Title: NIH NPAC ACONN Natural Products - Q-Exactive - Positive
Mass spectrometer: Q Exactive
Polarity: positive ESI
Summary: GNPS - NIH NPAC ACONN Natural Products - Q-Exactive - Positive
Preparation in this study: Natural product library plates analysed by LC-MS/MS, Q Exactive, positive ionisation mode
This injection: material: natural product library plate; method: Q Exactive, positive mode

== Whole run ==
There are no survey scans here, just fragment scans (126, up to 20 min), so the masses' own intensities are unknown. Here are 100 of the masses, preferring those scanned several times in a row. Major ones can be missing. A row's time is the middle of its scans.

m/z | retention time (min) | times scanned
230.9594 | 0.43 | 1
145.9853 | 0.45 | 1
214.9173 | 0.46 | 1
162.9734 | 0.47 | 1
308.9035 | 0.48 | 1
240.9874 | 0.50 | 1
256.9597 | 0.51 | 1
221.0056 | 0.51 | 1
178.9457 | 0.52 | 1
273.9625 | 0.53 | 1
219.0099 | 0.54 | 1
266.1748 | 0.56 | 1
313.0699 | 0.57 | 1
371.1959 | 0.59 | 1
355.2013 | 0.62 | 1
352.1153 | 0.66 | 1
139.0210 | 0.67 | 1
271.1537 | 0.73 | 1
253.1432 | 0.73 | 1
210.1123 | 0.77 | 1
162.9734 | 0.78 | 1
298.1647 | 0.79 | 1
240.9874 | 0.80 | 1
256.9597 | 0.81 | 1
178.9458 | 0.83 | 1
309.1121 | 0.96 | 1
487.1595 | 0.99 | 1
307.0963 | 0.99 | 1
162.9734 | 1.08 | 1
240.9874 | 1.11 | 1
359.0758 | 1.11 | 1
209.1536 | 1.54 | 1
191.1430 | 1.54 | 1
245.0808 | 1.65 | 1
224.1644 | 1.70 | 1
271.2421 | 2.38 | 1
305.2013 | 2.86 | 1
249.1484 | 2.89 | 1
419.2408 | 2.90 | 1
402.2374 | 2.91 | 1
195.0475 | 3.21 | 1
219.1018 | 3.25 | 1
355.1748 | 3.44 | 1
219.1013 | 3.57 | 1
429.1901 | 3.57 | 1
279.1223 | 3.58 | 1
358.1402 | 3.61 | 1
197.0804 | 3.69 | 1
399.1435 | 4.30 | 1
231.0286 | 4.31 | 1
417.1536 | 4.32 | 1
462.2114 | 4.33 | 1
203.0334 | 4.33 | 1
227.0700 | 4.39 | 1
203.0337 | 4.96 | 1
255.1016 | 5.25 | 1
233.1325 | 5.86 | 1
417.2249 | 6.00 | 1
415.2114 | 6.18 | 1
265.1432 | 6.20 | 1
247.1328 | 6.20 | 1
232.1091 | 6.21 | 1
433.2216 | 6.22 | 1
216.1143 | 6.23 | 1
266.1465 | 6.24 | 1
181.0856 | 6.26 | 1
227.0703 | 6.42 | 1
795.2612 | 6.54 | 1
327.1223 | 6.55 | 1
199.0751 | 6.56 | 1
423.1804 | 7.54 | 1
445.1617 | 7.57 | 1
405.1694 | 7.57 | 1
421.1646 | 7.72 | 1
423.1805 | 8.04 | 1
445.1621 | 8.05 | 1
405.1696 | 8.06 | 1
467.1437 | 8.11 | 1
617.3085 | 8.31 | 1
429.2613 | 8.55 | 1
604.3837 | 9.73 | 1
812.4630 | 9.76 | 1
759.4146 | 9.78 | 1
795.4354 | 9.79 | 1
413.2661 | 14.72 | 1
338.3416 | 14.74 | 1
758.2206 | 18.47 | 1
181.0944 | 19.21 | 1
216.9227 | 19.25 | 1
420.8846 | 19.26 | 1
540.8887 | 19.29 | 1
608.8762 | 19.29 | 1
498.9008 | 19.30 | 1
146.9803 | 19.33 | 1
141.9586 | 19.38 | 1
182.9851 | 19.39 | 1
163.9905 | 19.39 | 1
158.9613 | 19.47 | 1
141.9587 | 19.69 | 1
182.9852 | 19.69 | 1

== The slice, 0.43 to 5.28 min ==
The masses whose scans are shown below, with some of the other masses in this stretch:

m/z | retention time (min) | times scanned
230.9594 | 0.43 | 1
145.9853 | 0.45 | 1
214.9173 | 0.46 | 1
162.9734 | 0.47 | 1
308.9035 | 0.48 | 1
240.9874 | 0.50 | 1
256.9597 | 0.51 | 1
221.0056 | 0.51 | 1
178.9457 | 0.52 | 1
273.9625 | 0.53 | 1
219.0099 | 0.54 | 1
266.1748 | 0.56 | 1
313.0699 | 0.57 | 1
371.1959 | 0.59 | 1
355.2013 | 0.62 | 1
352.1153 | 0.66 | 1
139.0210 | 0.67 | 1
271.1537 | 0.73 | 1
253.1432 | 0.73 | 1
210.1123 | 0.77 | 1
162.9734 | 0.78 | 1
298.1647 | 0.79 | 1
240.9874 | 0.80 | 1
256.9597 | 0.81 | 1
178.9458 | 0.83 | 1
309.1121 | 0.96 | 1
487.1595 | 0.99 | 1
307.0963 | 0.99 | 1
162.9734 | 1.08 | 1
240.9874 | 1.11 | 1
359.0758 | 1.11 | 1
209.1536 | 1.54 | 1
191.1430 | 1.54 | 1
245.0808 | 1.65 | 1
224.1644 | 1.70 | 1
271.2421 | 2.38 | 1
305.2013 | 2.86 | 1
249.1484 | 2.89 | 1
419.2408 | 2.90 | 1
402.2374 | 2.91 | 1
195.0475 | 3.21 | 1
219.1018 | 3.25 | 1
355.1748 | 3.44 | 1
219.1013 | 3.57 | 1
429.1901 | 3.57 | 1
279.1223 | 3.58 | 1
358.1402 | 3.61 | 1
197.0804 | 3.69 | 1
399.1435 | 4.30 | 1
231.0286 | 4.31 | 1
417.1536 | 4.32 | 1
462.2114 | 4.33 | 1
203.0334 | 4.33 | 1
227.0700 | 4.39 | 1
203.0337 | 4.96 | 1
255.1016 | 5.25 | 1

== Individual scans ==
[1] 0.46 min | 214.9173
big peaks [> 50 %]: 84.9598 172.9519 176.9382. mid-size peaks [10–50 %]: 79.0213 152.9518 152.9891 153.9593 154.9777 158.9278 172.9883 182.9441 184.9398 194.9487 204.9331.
Reads as inorganic or metal-containing ion. (p = 0.65)

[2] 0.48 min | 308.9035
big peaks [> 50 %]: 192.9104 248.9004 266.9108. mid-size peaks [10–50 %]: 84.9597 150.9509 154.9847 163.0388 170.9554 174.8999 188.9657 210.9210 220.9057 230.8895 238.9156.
Ion formula probably C6H7BrNaO6S+. (p = 0.67).
Fragment ions: 174.8999: C2HBrNaO3+ loss of C4H6O3S; 192.9104: C2H3BrNaO4+ loss of C4H4O2S; 210.9210: C2H5BrNaO5+ loss of C4H2OS; 220.9057: C3H3BrNaO5+ loss of C3H4OS; 230.8895: C4HBrNaO5+ loss of C2H6OS; 238.9156: C3H5BrNaO6+ loss of C3H2S; 248.9004: C4H3BrNaO6+ loss of C2H4S

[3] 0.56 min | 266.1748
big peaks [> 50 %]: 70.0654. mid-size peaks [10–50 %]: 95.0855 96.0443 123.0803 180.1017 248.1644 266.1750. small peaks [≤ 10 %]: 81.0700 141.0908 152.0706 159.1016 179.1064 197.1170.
Composition C15H24NO3+; not identified further. (p = 0.99). Likely class: Organooxygen compounds.
Fragment ions: 70.0654: C4H8N+ loss of C11H16O3; 95.0855: C7H11+ loss of C8H13NO3; 96.0443: C5H6NO+ loss of C10H18O2; 123.0803: C8H11O+ loss of C7H13NO2; 141.0908: C8H13O2+ loss of C7H11NO; 152.0706: C8H10NO2+ loss of C7H14O; 180.1017: C10H14NO2+ loss of C5H10O; 197.1170: C11H17O3+ loss of C4H7N; 248.1644: C15H22NO2+ loss of H2O; 266.1750: C15H24NO3+ (precursor)

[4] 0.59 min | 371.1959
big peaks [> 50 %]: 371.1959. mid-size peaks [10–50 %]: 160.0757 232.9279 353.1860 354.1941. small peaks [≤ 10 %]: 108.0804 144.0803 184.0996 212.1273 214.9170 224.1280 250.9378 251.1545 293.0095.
C21H27N2O4+; most likely C21H26N2O4 as [M+H]+. No structure assigned. (p = 0.93).
Fragment ions: 108.0804: C7H10N+; 144.0803: C10H10N+; 160.0757: C10H10NO+; 184.0996: C12H12N2+•; 212.1273: C11H18NO3+ loss of C10H9NO; 224.1280: C12H18NO3+ loss of C9H9NO; 251.1545: C17H19N2+ loss of C4H8O4; 353.1860: C21H25N2O3+ loss of H2O; 354.1941: C21H26N2O3+•; 371.1959: C21H27N2O4+ (precursor)
Structure candidates for C21H26N2O4 [M+H]+, most likely first: 13% COC(=O)C1C(O)CCC2CN3CCC4(O)C(=Nc5ccccc54)C3CC21; 9% COC(=O)C1C(O)CCC2CN3CCc4c(n(O)c5ccccc45)C3CC21; 4% Yohimbine beta-N-oxide, COC(=O)C1C(O)CCC2C[N+]3([O-])CCc4c([nH]c5ccccc45)C3CC21; 74% something else

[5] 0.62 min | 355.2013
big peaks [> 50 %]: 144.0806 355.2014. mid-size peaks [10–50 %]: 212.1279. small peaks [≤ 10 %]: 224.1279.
Composition C21H27N2O3+; not identified further. (p = 1.00).
Fragment ions: 144.0806: C10H10N+; 212.1279: C11H18NO3+ loss of C10H9N; 224.1279: C12H18NO3+ loss of C9H9N; 355.2014: C21H27N2O3+ (precursor)

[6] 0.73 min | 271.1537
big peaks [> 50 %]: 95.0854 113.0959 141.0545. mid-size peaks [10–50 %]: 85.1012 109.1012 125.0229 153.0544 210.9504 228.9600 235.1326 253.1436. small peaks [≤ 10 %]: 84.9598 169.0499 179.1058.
C14H23O5+; most likely C14H22O5 as [M+H]+. No structure assigned. (p = 0.99). Likely class: Pyrans.
Fragment ions: 85.1012: C6H13+ loss of C8H10O5; 95.0854: C7H11+ loss of C7H12O5; 109.1012: C8H13+ loss of C6H10O5; 113.0959: C7H13O+ loss of C7H10O4; 125.0229: C6H5O3+ loss of C8H18O2; 141.0545: C7H9O3+ loss of C7H14O2; 153.0544: C8H9O3+ loss of C6H14O2; 169.0499: C8H9O4+ loss of C6H14O; 179.1058: C11H15O2+ loss of C3H8O3; 235.1326: C14H19O3+ loss of 2 H2O; 253.1436: C14H21O4+ loss of H2O

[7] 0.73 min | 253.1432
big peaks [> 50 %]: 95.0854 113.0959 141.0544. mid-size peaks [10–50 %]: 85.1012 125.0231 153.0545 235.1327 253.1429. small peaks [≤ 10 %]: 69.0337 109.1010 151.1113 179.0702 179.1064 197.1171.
Comes out with scan 6, and the two masses fit one molecule, C14H22O5, as [M+H]+ there and [M+H-H2O]+ here. So this ion is probably C14H21O4+.
Fragment ions: 69.0337: C4H5O+ loss of C10H16O3; 85.1012: C6H13+ loss of C8H8O4; 95.0854: C7H11+ loss of C7H10O4; 109.1010: C8H13+ loss of C6H8O4; 113.0959: C7H13O+ loss of C7H8O3; 125.0231: C6H5O3+ loss of C8H16O; 141.0544: C7H9O3+ loss of C7H12O; 151.1113: C10H15O+ loss of C4H6O3; 153.0545: C8H9O3+ loss of C6H12O; 179.0702: C10H11O3+ loss of C4H10O; 179.1064: C11H15O2+ loss of C3H6O2; 197.1171: C11H17O3+ loss of C3H4O; 235.1327: C14H19O3+ loss of H2O; 253.1429: C14H21O4+ (precursor)

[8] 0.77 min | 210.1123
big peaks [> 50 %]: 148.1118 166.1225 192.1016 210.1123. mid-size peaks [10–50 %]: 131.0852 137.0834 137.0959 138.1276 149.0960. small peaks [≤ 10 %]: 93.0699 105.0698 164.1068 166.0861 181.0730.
[M+H]+ of C11H15NO3; probably CCC1C2=CCCN3C(=O)OC(C1O)C23 or a near isomer. (p = 0.79).
Fragment ions: 93.0699: C7H9+ loss of C4H7NO3; 105.0698: C8H9+ loss of C3H7NO3; 131.0852: C10H11+ loss of CH5NO3; 137.0834: C8H11NO+•; 137.0959: C9H13O+ loss of C2H3NO2; 138.1276: C9H16N+ loss of C2O3; 148.1118: C10H14N+ loss of CH2O3; 149.0960: C10H13O+ loss of CH3NO2; 164.1068: C10H14NO+ loss of CH2O2; 166.0861: C9H12NO2+ loss of C2H4O; 166.1225: C10H16NO+ loss of CO2; 181.0730: C9H11NO3+•; 192.1016: C11H14NO2+ loss of H2O; 210.1123: C11H16NO3+ (precursor)
Structure candidates for C11H15NO3 [M+H]+, most likely first: 41% CCC1C2=CCCN3C(=O)OC(C1O)C23; 59% something else

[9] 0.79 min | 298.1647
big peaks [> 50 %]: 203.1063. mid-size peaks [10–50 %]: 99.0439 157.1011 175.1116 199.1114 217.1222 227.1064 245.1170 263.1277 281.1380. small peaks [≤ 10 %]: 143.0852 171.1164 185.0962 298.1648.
C15H24NO5+; most likely C15H20O5 as [M+NH4]+. No structure assigned. (p = 0.96).
Fragment ions: 99.0439: C5H7O2+ loss of C10H17NO3; 143.0852: C11H11+; 157.1011: C12H13+; 171.1164: C13H15+; 175.1116: C12H15O+ loss of C3H9NO4; 185.0962: C13H13O+; 199.1114: C14H15O+; 203.1063: C13H15O2+; 217.1222: C14H17O2+; 227.1064: C15H15O2+; 245.1170: C15H17O3+ loss of 2 H2O + NH3; 263.1277: C15H19O4+ loss of H2O + NH3; 281.1380: C15H21O5+ loss of NH3; 298.1648: C15H24NO5+ (precursor)

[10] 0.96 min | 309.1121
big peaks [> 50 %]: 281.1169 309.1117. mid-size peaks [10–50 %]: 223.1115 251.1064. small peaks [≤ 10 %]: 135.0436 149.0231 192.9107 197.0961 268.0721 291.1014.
Composition C19H17O4+; not identified further. (p = 1.00).
Fragment ions: 135.0436: C8H7O2+ loss of C11H10O2; 149.0231: C8H5O3+ loss of C11H12O; 197.0961: C14H13O+ loss of C5H4O3; 223.1115: C16H15O+ loss of C3H2O3; 251.1064: C17H15O2+ loss of C2H2O2; 281.1169: C18H17O3+ loss of CO; 291.1014: C19H15O3+ loss of H2O; 309.1117: C19H17O4+ (precursor)

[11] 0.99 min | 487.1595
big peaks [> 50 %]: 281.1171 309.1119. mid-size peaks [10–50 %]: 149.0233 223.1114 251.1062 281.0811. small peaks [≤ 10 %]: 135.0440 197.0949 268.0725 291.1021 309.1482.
Composition C25H27O10+; not identified further. (p = 1.00).
Fragment ions: 149.0233: C8H5O3+; 223.1114: C16H15O+; 251.1062: C17H15O2+; 281.0811: C17H13O4+; 281.1171: C18H17O3+; 309.1119: C19H17O4+ loss of C6H10O6

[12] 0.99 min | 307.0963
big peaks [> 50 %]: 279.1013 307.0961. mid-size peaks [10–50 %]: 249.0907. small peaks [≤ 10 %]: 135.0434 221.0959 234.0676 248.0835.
Composition C19H15O4+; not identified further. (p = 1.00).
Fragment ions: 221.0959: C16H13O+ loss of C3H2O3; 249.0907: C17H13O2+ loss of C2H2O2; 279.1013: C18H15O3+ loss of CO; 307.0961: C19H15O4+ (precursor)

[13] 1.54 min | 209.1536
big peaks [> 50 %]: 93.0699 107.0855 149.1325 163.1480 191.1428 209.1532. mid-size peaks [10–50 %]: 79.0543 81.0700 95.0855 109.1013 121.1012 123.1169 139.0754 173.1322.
Composition C13H21O2+; not identified further. (p = 1.00).
Fragment ions: 79.0543: C6H7+ loss of C7H14O2; 81.0700: C6H9+ loss of C7H12O2; 93.0699: C7H9+ loss of C6H12O2; 95.0855: C7H11+ loss of C6H10O2; 107.0855: C8H11+ loss of C5H10O2; 109.1013: C8H13+ loss of C5H8O2; 121.1012: C9H13+ loss of C4H8O2; 123.1169: C9H15+ loss of C4H6O2; 139.0754: C8H11O2+ loss of C5H10; 149.1325: C11H17+ loss of C2H4O2; 163.1480: C12H19+ loss of CH2O2; 173.1322: C13H17+ loss of 2 H2O; 191.1428: C13H19O+ loss of H2O; 209.1532: C13H21O2+ (precursor)

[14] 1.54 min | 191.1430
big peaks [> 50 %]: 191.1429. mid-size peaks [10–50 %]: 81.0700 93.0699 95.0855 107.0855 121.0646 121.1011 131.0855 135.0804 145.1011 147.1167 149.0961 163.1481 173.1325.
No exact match. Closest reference: Dihydrojasmonic Acid, CCCCCC1C(=O)CCC1CC(=O)O ([M+H-2H2O]+ 177.1274), shifted by +14.0157 (+CH2). Ion formula C13H19O+. Probably one more CH2 (methylated form or homolog); the site is not known. The link is tentative.
Fragment ions: 81.0700: C6H9+ loss of C7H10O; 93.0699: C7H9+ loss of C6H10O; 95.0855: C7H11+ loss of C6H8O; 107.0855: C8H11+ loss of C5H8O; 121.0646: C8H9O+ loss of C5H10; 121.1011: C9H13+ loss of C4H6O; 131.0855: C10H11+ loss of C3H8O; 135.0804: C9H11O+ loss of C4H8; 145.1011: C11H13+ loss of C2H6O; 147.1167: C11H15+ loss of C2H4O; 149.0961: C10H13O+ loss of C3H6; 163.1481: C12H19+ loss of CO; 173.1325: C13H17+ loss of H2O; 191.1429: C13H19O+ (precursor)

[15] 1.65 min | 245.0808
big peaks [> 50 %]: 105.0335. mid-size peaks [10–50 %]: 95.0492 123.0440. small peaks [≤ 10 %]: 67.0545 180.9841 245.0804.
Composition C14H13O4+; not identified further. (p = 0.99).
Fragment ions: 67.0545: C5H7+ loss of C9H6O4; 95.0492: C6H7O+ loss of C8H6O3; 105.0335: C7H5O+ loss of C7H8O3; 123.0440: C7H7O2+ loss of C7H6O2; 245.0804: C14H13O4+ (precursor)

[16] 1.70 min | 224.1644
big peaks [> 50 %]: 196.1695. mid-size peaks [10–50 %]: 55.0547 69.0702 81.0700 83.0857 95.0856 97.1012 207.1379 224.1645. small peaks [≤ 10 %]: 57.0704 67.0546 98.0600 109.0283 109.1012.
Composition C13H22NO2+; not identified further. (p = 0.98).
Fragment ions: 55.0547: C4H7+ loss of C9H15NO2; 57.0704: C4H9+ loss of C9H13NO2; 67.0546: C5H7+ loss of C8H15NO2; 69.0702: C5H9+ loss of C8H13NO2; 81.0700: C6H9+ loss of C7H13NO2; 83.0857: C6H11+ loss of C7H11NO2; 95.0856: C7H11+ loss of C6H11NO2; 97.1012: C7H13+ loss of C6H9NO2; 98.0600: C5H8NO+ loss of C8H14O; 109.0283: C6H5O2+ loss of C7H17N; 109.1012: C8H13+ loss of C5H9NO2; 196.1695: C12H22NO+ loss of CO; 207.1379: C13H19O2+ loss of NH3; 224.1645: C13H22NO2+ (precursor)

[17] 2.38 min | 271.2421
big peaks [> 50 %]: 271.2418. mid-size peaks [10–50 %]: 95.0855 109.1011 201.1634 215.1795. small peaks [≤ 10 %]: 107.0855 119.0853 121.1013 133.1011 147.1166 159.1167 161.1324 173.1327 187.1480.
Composition C20H31+; not identified further. (p = 1.00).
Fragment ions: 95.0855: C7H11+ loss of C13H20; 107.0855: C8H11+ loss of C12H20; 109.1011: C8H13+ loss of C12H18; 119.0853: C9H11+ loss of C11H20; 121.1013: C9H13+ loss of C11H18; 133.1011: C10H13+ loss of C10H18; 147.1166: C11H15+ loss of C9H16; 159.1167: C12H15+ loss of C8H16; 161.1324: C12H17+ loss of C8H14; 173.1327: C13H17+ loss of C7H14; 187.1480: C14H19+ loss of C6H12; 201.1634: C15H21+ loss of C5H10; 215.1795: C16H23+ loss of C4H8; 271.2418: C20H31+ (precursor)

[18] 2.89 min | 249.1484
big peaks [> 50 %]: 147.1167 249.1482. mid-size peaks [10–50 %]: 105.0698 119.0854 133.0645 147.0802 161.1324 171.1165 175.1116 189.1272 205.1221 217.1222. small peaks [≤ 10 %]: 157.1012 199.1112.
Composition C15H21O3+; not identified further. (p = 1.00).
Fragment ions: 105.0698: C8H9+ loss of C7H12O3; 119.0854: C9H11+ loss of C6H10O3; 133.0645: C9H9O+ loss of C6H12O2; 147.0802: C10H11O+ loss of C5H10O2; 147.1167: C11H15+ loss of C4H6O3; 157.1012: C12H13+ loss of C3H8O3; 161.1324: C12H17+ loss of C3H4O3; 171.1165: C13H15+ loss of C2H6O3; 175.1116: C12H15O+ loss of C3H6O2; 189.1272: C13H17O+ loss of C2H4O2; 199.1112: C14H15O+; 205.1221: C13H17O2+ loss of C2H4O; 217.1222: C14H17O2+ loss of CH4O; 249.1482: C15H21O3+ (precursor)

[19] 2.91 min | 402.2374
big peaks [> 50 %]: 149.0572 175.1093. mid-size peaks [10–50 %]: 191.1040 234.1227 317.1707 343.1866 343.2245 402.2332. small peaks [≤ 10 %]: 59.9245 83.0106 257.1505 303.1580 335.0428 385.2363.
Formula candidates: C18H38NNaO5P+, score 0.23.

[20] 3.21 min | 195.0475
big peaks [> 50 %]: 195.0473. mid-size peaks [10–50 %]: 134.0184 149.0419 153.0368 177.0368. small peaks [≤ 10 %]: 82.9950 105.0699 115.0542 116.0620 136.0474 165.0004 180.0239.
C10H11O2S+; most likely C10H10O2S as [M+H]+. No structure assigned. (p = 0.81).
Fragment ions: 105.0699: C8H9+ loss of C2H2O2S; 115.0542: C9H7+ loss of CH4O2S; 134.0184: C8H6S+•; 149.0419: C9H9S+ loss of CH2O2; 153.0368: C8H9OS+ loss of C2H2O; 165.0004: C8H5O2S+ loss of C2H6; 177.0368: C10H9OS+ loss of H2O; 180.0239: C9H8O2S+•; 195.0473: C10H11O2S+ (precursor)

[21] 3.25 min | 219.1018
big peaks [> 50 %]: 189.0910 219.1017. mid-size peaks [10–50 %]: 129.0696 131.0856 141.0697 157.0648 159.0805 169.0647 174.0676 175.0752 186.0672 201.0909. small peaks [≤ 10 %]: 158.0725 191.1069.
Composition C13H15O3+; not identified further. (p = 1.00).
Fragment ions: 129.0696: C10H9+ loss of C3H6O3; 131.0856: C10H11+ loss of C3H4O3; 141.0697: C11H9+ loss of C2H6O3; 157.0648: C11H9O+ loss of C2H6O2; 159.0805: C11H11O+ loss of C2H4O2; 169.0647: C12H9O+; 174.0676: C11H10O2+•; 175.0752: C11H11O2+ loss of C2H4O; 186.0672: C12H10O2+•; 189.0910: C12H13O2+ loss of CH2O; 191.1069: C12H15O2+ loss of CO; 201.0909: C13H13O2+ loss of H2O; 219.1017: C13H15O3+ (precursor)

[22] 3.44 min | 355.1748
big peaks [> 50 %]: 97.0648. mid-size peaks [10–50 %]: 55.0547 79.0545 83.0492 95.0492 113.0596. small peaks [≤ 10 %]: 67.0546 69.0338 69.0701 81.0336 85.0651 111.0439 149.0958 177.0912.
Composition C18H27O7+; not identified further. (p = 0.99).
Fragment ions: 55.0547: C4H7+; 67.0546: C5H7+; 69.0338: C4H5O+; 69.0701: C5H9+; 79.0545: C6H7+; 81.0336: C5H5O+; 83.0492: C5H7O+; 85.0651: C5H9O+; 95.0492: C6H7O+; 97.0648: C6H9O+; 111.0439: C6H7O2+; 113.0596: C6H9O2+; 149.0958: C10H13O+; 177.0912: C11H13O2+ loss of C7H14O5

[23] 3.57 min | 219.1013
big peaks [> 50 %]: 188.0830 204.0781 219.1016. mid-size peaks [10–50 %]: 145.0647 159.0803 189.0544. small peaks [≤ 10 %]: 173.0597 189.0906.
Composition C13H15O3+; not identified further. (p = 1.00).
Fragment ions: 145.0647: C10H9O+ loss of C3H6O2; 159.0803: C11H11O+ loss of C2H4O2; 173.0597: C11H9O2+ loss of C2H6O; 188.0830: C12H12O2+•; 189.0544: C11H9O3+ loss of C2H6; 189.0906: C12H13O2+ loss of CH2O; 204.0781: C12H12O3+•; 219.1016: C13H15O3+ (precursor)

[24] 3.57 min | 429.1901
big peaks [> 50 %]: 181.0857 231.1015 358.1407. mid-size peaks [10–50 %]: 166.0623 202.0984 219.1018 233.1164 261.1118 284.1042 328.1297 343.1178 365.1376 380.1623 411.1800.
Composition C24H29O7+; not identified further. (p = 1.00).
Fragment ions: 166.0623: C9H10O3+•; 181.0857: C10H13O3+; 202.0984: C13H14O2+•; 219.1018: C13H15O3+; 231.1015: C14H15O3+ loss of C10H14O4; 233.1164: C14H17O3+ loss of C10H12O4; 261.1118: C15H17O4+ loss of C9H12O3; 284.1042: C17H16O4+•; 328.1297: C19H20O5+•; 343.1178: C19H19O6+ loss of C5H10O; 358.1407: C20H22O6+•; 365.1376: C22H21O5+; 380.1623: C23H24O5+•; 411.1800: C24H27O6+ loss of H2O

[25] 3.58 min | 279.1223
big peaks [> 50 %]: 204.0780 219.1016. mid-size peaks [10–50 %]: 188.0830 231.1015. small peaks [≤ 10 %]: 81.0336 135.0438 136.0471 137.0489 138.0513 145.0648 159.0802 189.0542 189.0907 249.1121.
Composition C15H19O5+; not identified further. (p = 0.99).
Fragment ions: 135.0438: C8H7O2+ loss of C7H12O3; 159.0802: C11H11O+ loss of C4H8O4; 188.0830: C12H12O2+•; 189.0542: C11H9O3+ loss of C4H10O2; 189.0907: C12H13O2+ loss of C3H6O3; 204.0780: C12H12O3+•; 219.1016: C13H15O3+ loss of C2H4O2; 231.1015: C14H15O3+ loss of CH4O2; 249.1121: C14H17O4+ loss of CH2O

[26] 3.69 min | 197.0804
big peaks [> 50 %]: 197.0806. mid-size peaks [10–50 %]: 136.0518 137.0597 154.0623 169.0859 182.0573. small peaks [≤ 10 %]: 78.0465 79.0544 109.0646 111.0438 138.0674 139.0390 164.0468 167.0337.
C10H13O4+; most likely C10H12O4 as [M+H]+. No structure assigned. (p = 0.98).
Fragment ions: 79.0544: C6H7+ loss of C4H6O4; 109.0646: C7H9O+ loss of C3H4O3; 111.0438: C6H7O2+ loss of C4H6O2; 136.0518: C8H8O2+•; 137.0597: C8H9O2+ loss of C2H4O2; 138.0674: C8H10O2+•; 139.0390: C7H7O3+ loss of C3H6O; 154.0623: C8H10O3+•; 164.0468: C9H8O3+•; 167.0337: C8H7O4+ loss of C2H6; 169.0859: C9H13O3+ loss of CO; 182.0573: C9H10O4+•; 197.0806: C10H13O4+ (precursor)

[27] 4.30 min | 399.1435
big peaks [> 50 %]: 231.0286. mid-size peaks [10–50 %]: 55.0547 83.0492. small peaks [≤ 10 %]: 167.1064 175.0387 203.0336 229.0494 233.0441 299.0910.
Composition C22H23O7+; not identified further. (p = 0.99).
Fragment ions: 55.0547: C4H7+; 83.0492: C5H7O+; 167.1064: C10H15O2+; 175.0387: C10H7O3+; 203.0336: C11H7O4+ loss of C11H16O3; 231.0286: C12H7O5+ loss of C10H16O2; 299.0910: C17H15O5+ loss of C5H8O2
Structure candidates, most likely first: 21% CC=C(C)C(=O)OC(COc1c2occc2c(OC)c2ccc(=O)oc12)C(C)(C)O as [M+H-H2O]+; 12% 7H-Furo[3,2-g][1]benzopyran, 2-butenoic acid deriv., CC=C(C)C(=O)OC(COc1c2ccoc2c(OC)c2oc(=O)ccc12)C(C)(C)O as [M+H-H2O]+; 5% C=C(C)C(COc1c2occc2c(OC)c2ccc(=O)oc12)OC(=O)C(C)=CC as [M+H]+ (in silico); 62% something else

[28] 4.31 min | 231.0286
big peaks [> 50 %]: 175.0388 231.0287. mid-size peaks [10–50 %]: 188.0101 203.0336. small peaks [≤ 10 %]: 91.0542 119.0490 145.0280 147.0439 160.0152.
Composition C12H7O5+; not identified further. (p = 1.00).
Fragment ions: 147.0439: C9H7O2+ loss of C3O3; 175.0388: C10H7O3+ loss of C2O2; 203.0336: C11H7O4+ loss of CO; 231.0287: C12H7O5+ (precursor)

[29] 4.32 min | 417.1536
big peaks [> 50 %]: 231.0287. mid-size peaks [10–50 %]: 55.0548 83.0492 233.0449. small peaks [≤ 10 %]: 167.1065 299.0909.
C22H24O8, seen as [M+H]+. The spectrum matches [3-hydroxy-1-(4-methoxy-7-oxofuro[3,2-g]chromen-9-yl)oxy-3-methylbutan-2-yl] (E)-2-methylbut-2-enoate, C(C)(=CC)C(=O)OC(COc1c2occc2c(OC)c2ccc(=O)oc12)C(C)(C)O (MSI level 2).
Fragment ions: 55.0548: C4H7+ (piece *C(C)=CC); 83.0492: C5H7O+ (piece *C(=O)C(C)=CC); 167.1065: C10H15O2+; 231.0287: C12H7O5+ (piece *Oc1c2occc2c(OC)c2ccc(=O)oc12); 233.0449: C12H9O5+ (piece *Oc1c2occc2c(OC)c2ccc(=O)oc12); 299.0909: C17H15O5+ loss of C5H10O3

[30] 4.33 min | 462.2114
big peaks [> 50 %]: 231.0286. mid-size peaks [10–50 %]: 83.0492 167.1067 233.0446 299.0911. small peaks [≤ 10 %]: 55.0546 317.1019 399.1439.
C24H32NO8+; most likely C24H28O8 as [M+NH4]+. No structure assigned. (p = 0.98).
Fragment ions: 55.0546: C4H7+; 83.0492: C5H7O+; 167.1067: C10H15O2+; 231.0286: C12H7O5+; 233.0446: C12H9O5+; 299.0911: C17H15O5+ loss of C7H17NO3; 399.1439: C22H23O7+
Structure candidates for C24H28O8 [M+NH4]+, most likely first: 20% CC=C(C)C(=O)OC(COc1c2occc2c(OC)c2ccc(=O)oc12)C(C)(C)OCC (in silico); 80% something else

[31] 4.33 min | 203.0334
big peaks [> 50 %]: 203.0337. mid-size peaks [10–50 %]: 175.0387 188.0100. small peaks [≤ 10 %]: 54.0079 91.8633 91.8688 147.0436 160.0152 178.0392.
Composition C11H7O4+; not identified further. (p = 0.99).
Fragment ions: 147.0436: C9H7O2+ loss of C2O2; 175.0387: C10H7O3+ loss of CO; 203.0337: C11H7O4+ (precursor)

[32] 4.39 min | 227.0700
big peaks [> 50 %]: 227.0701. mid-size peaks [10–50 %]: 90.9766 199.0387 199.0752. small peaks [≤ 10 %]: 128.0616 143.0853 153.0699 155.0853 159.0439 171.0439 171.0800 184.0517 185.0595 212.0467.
Composition C14H11O3+; not identified further. (p = 0.99).
Fragment ions: 128.0616: C10H8+•; 143.0853: C11H11+ loss of C3O3; 153.0699: C12H9+ loss of C2H2O3; 155.0853: C12H11+ loss of C2O3; 159.0439: C10H7O2+ loss of C4H4O; 171.0439: C11H7O2+ loss of C3H4O; 171.0800: C12H11O+ loss of C2O2; 184.0517: C12H8O2+•; 185.0595: C12H9O2+ loss of C2H2O; 199.0387: C12H7O3+ loss of C2H4; 199.0752: C13H11O2+ loss of CO; 212.0467: C13H8O3+•; 227.0701: C14H11O3+ (precursor)
Structure candidates, most likely first: 4% 8-(2-hydroxypropan-2-yl)furo[2,3-h]chromen-2-one, CC(C)(O)c1cc2c(ccc3ccc(=O)oc32)o1 as [M+H-H2O]+; 4% 9-prop-2-enylfuro[3,2-g]chromen-7-one, C=CCc1c2occc2cc2ccc(=O)oc12 as [M+H]+; 3% Oroselone, C=C(C)c1cc2c(ccc3ccc(=O)oc32)o1 as [M+H]+; 89% something else

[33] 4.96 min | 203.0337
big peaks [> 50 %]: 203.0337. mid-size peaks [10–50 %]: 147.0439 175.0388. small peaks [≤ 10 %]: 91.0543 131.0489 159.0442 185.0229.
C11H7O4+; most likely C11H6O4 as [M+H]+. No structure assigned. (p = 0.99).
Fragment ions: 131.0489: C9H7O+ loss of C2O3; 147.0439: C9H7O2+ loss of C2O2; 159.0442: C10H7O2+ loss of CO2; 175.0388: C10H7O3+ loss of CO; 203.0337: C11H7O4+ (precursor)
Structure candidates for C11H6O4 [M+H]+, most likely first: 10% Bergaptol, O=c1ccc2c(O)c3ccoc3cc2o1; 9% Isobergaptol, O=c1ccc2c(O)cc3occc3c2o1; 7% O=c1ccc2cc3c(cc2o1)OC1OC31; 3% Heratomol, O=c1ccc2cc(O)c3occc3c2o1; 71% something else

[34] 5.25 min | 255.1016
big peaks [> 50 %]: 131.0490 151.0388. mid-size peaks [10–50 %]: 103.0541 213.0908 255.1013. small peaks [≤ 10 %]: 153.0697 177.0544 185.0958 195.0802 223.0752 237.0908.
[M+H]+ of C16H14O3; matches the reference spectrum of COc1ccc2c(c1)C(=O)CC(c1ccccc1)O2.
Fragment ions: 103.0541: C8H7+ loss of C8H8O3; 131.0490: C9H7O+ loss of C7H8O2; 151.0388: C8H7O3+ loss of C8H8; 153.0697: C12H9+ loss of C4H6O3; 177.0544: C10H9O3+ (piece *C1CC(=O)c2cc(OC)ccc2O1); 185.0958: C13H13O+ loss of C3H2O2; 195.0802: C14H11O+ loss of C2H4O2; 213.0908: C14H13O2+ loss of C2H2O; 223.0752: C15H11O2+ loss of CH4O; 237.0908: C16H13O2+ loss of H2O; 255.1013: C16H15O3+ (precursor)

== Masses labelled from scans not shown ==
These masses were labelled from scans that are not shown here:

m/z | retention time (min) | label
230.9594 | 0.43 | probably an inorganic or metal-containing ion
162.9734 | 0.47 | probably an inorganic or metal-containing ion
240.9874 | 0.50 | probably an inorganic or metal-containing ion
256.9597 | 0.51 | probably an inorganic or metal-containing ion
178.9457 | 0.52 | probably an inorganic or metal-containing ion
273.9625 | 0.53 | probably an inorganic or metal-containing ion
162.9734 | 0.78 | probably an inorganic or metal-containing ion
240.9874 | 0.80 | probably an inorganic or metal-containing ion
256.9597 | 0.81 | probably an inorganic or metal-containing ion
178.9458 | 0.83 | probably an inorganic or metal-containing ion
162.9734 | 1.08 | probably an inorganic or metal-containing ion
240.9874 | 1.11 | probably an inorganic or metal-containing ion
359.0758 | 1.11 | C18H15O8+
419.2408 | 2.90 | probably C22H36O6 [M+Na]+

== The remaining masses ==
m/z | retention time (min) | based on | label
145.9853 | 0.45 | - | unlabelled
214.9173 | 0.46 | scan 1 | probably an inorganic or metal-containing ion
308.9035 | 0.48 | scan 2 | tentatively C6H7BrNaO6S+
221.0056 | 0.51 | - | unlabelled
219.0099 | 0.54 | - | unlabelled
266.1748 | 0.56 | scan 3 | C15H24NO3+
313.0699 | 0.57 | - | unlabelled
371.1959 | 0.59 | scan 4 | probably C21H26N2O4 [M+H]+
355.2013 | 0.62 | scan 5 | C21H27N2O3+
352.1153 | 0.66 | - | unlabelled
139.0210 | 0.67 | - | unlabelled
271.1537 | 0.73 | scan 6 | probably C14H22O5 [M+H]+
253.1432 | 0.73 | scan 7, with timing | probably [M+H-H2O]+ of the molecule that gives 271.1537 (C14H22O5)
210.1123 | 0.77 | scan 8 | likely CCC1C2=CCCN3C(=O)OC(C1O)C23 or an isomer, C11H15NO3 [M+H]+
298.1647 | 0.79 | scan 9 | probably C15H20O5 [M+NH4]+
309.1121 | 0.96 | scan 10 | C19H17O4+
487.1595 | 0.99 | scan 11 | C25H27O10+
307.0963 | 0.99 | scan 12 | C19H15O4+
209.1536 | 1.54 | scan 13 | C13H21O2+
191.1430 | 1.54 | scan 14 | C13H19O+
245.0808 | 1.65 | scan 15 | C14H13O4+
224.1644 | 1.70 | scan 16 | C13H22NO2+
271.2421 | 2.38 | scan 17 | C20H31+
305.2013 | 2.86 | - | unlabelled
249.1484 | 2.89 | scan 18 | C15H21O3+
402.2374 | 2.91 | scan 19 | unlabelled
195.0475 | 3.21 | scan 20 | probably C10H10O2S [M+H]+
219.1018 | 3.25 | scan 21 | C13H15O3+
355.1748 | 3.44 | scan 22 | C18H27O7+
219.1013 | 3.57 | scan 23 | C13H15O3+
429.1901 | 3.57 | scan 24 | C24H29O7+
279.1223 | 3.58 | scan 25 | C15H19O5+
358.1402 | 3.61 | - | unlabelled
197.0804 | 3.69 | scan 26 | probably C10H12O4 [M+H]+
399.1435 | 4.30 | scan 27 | C22H23O7+
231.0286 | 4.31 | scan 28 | C12H7O5+
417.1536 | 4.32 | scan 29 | putatively [3-hydroxy-1-(4-methoxy-7-oxofuro[3,2-g]chromen-9-yl)oxy-3-methylbutan-2-yl] (E)-2-methylbut-2-enoate, C22H24O8 [M+H]+
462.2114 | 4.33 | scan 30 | probably C24H28O8 [M+NH4]+
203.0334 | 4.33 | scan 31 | C11H7O4+
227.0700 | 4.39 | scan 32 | C14H11O3+
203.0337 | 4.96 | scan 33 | probably C11H6O4 [M+H]+
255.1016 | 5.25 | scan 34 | putatively COc1ccc2c(c1)C(=O)CC(c1ccccc1)O2, C16H14O3 [M+H]+

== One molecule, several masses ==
- At 0.73 min, 2 masses probably come from one molecule, C14H22O5: 271.1537 [M+H]+ and 253.1432 [M+H-H2O]+.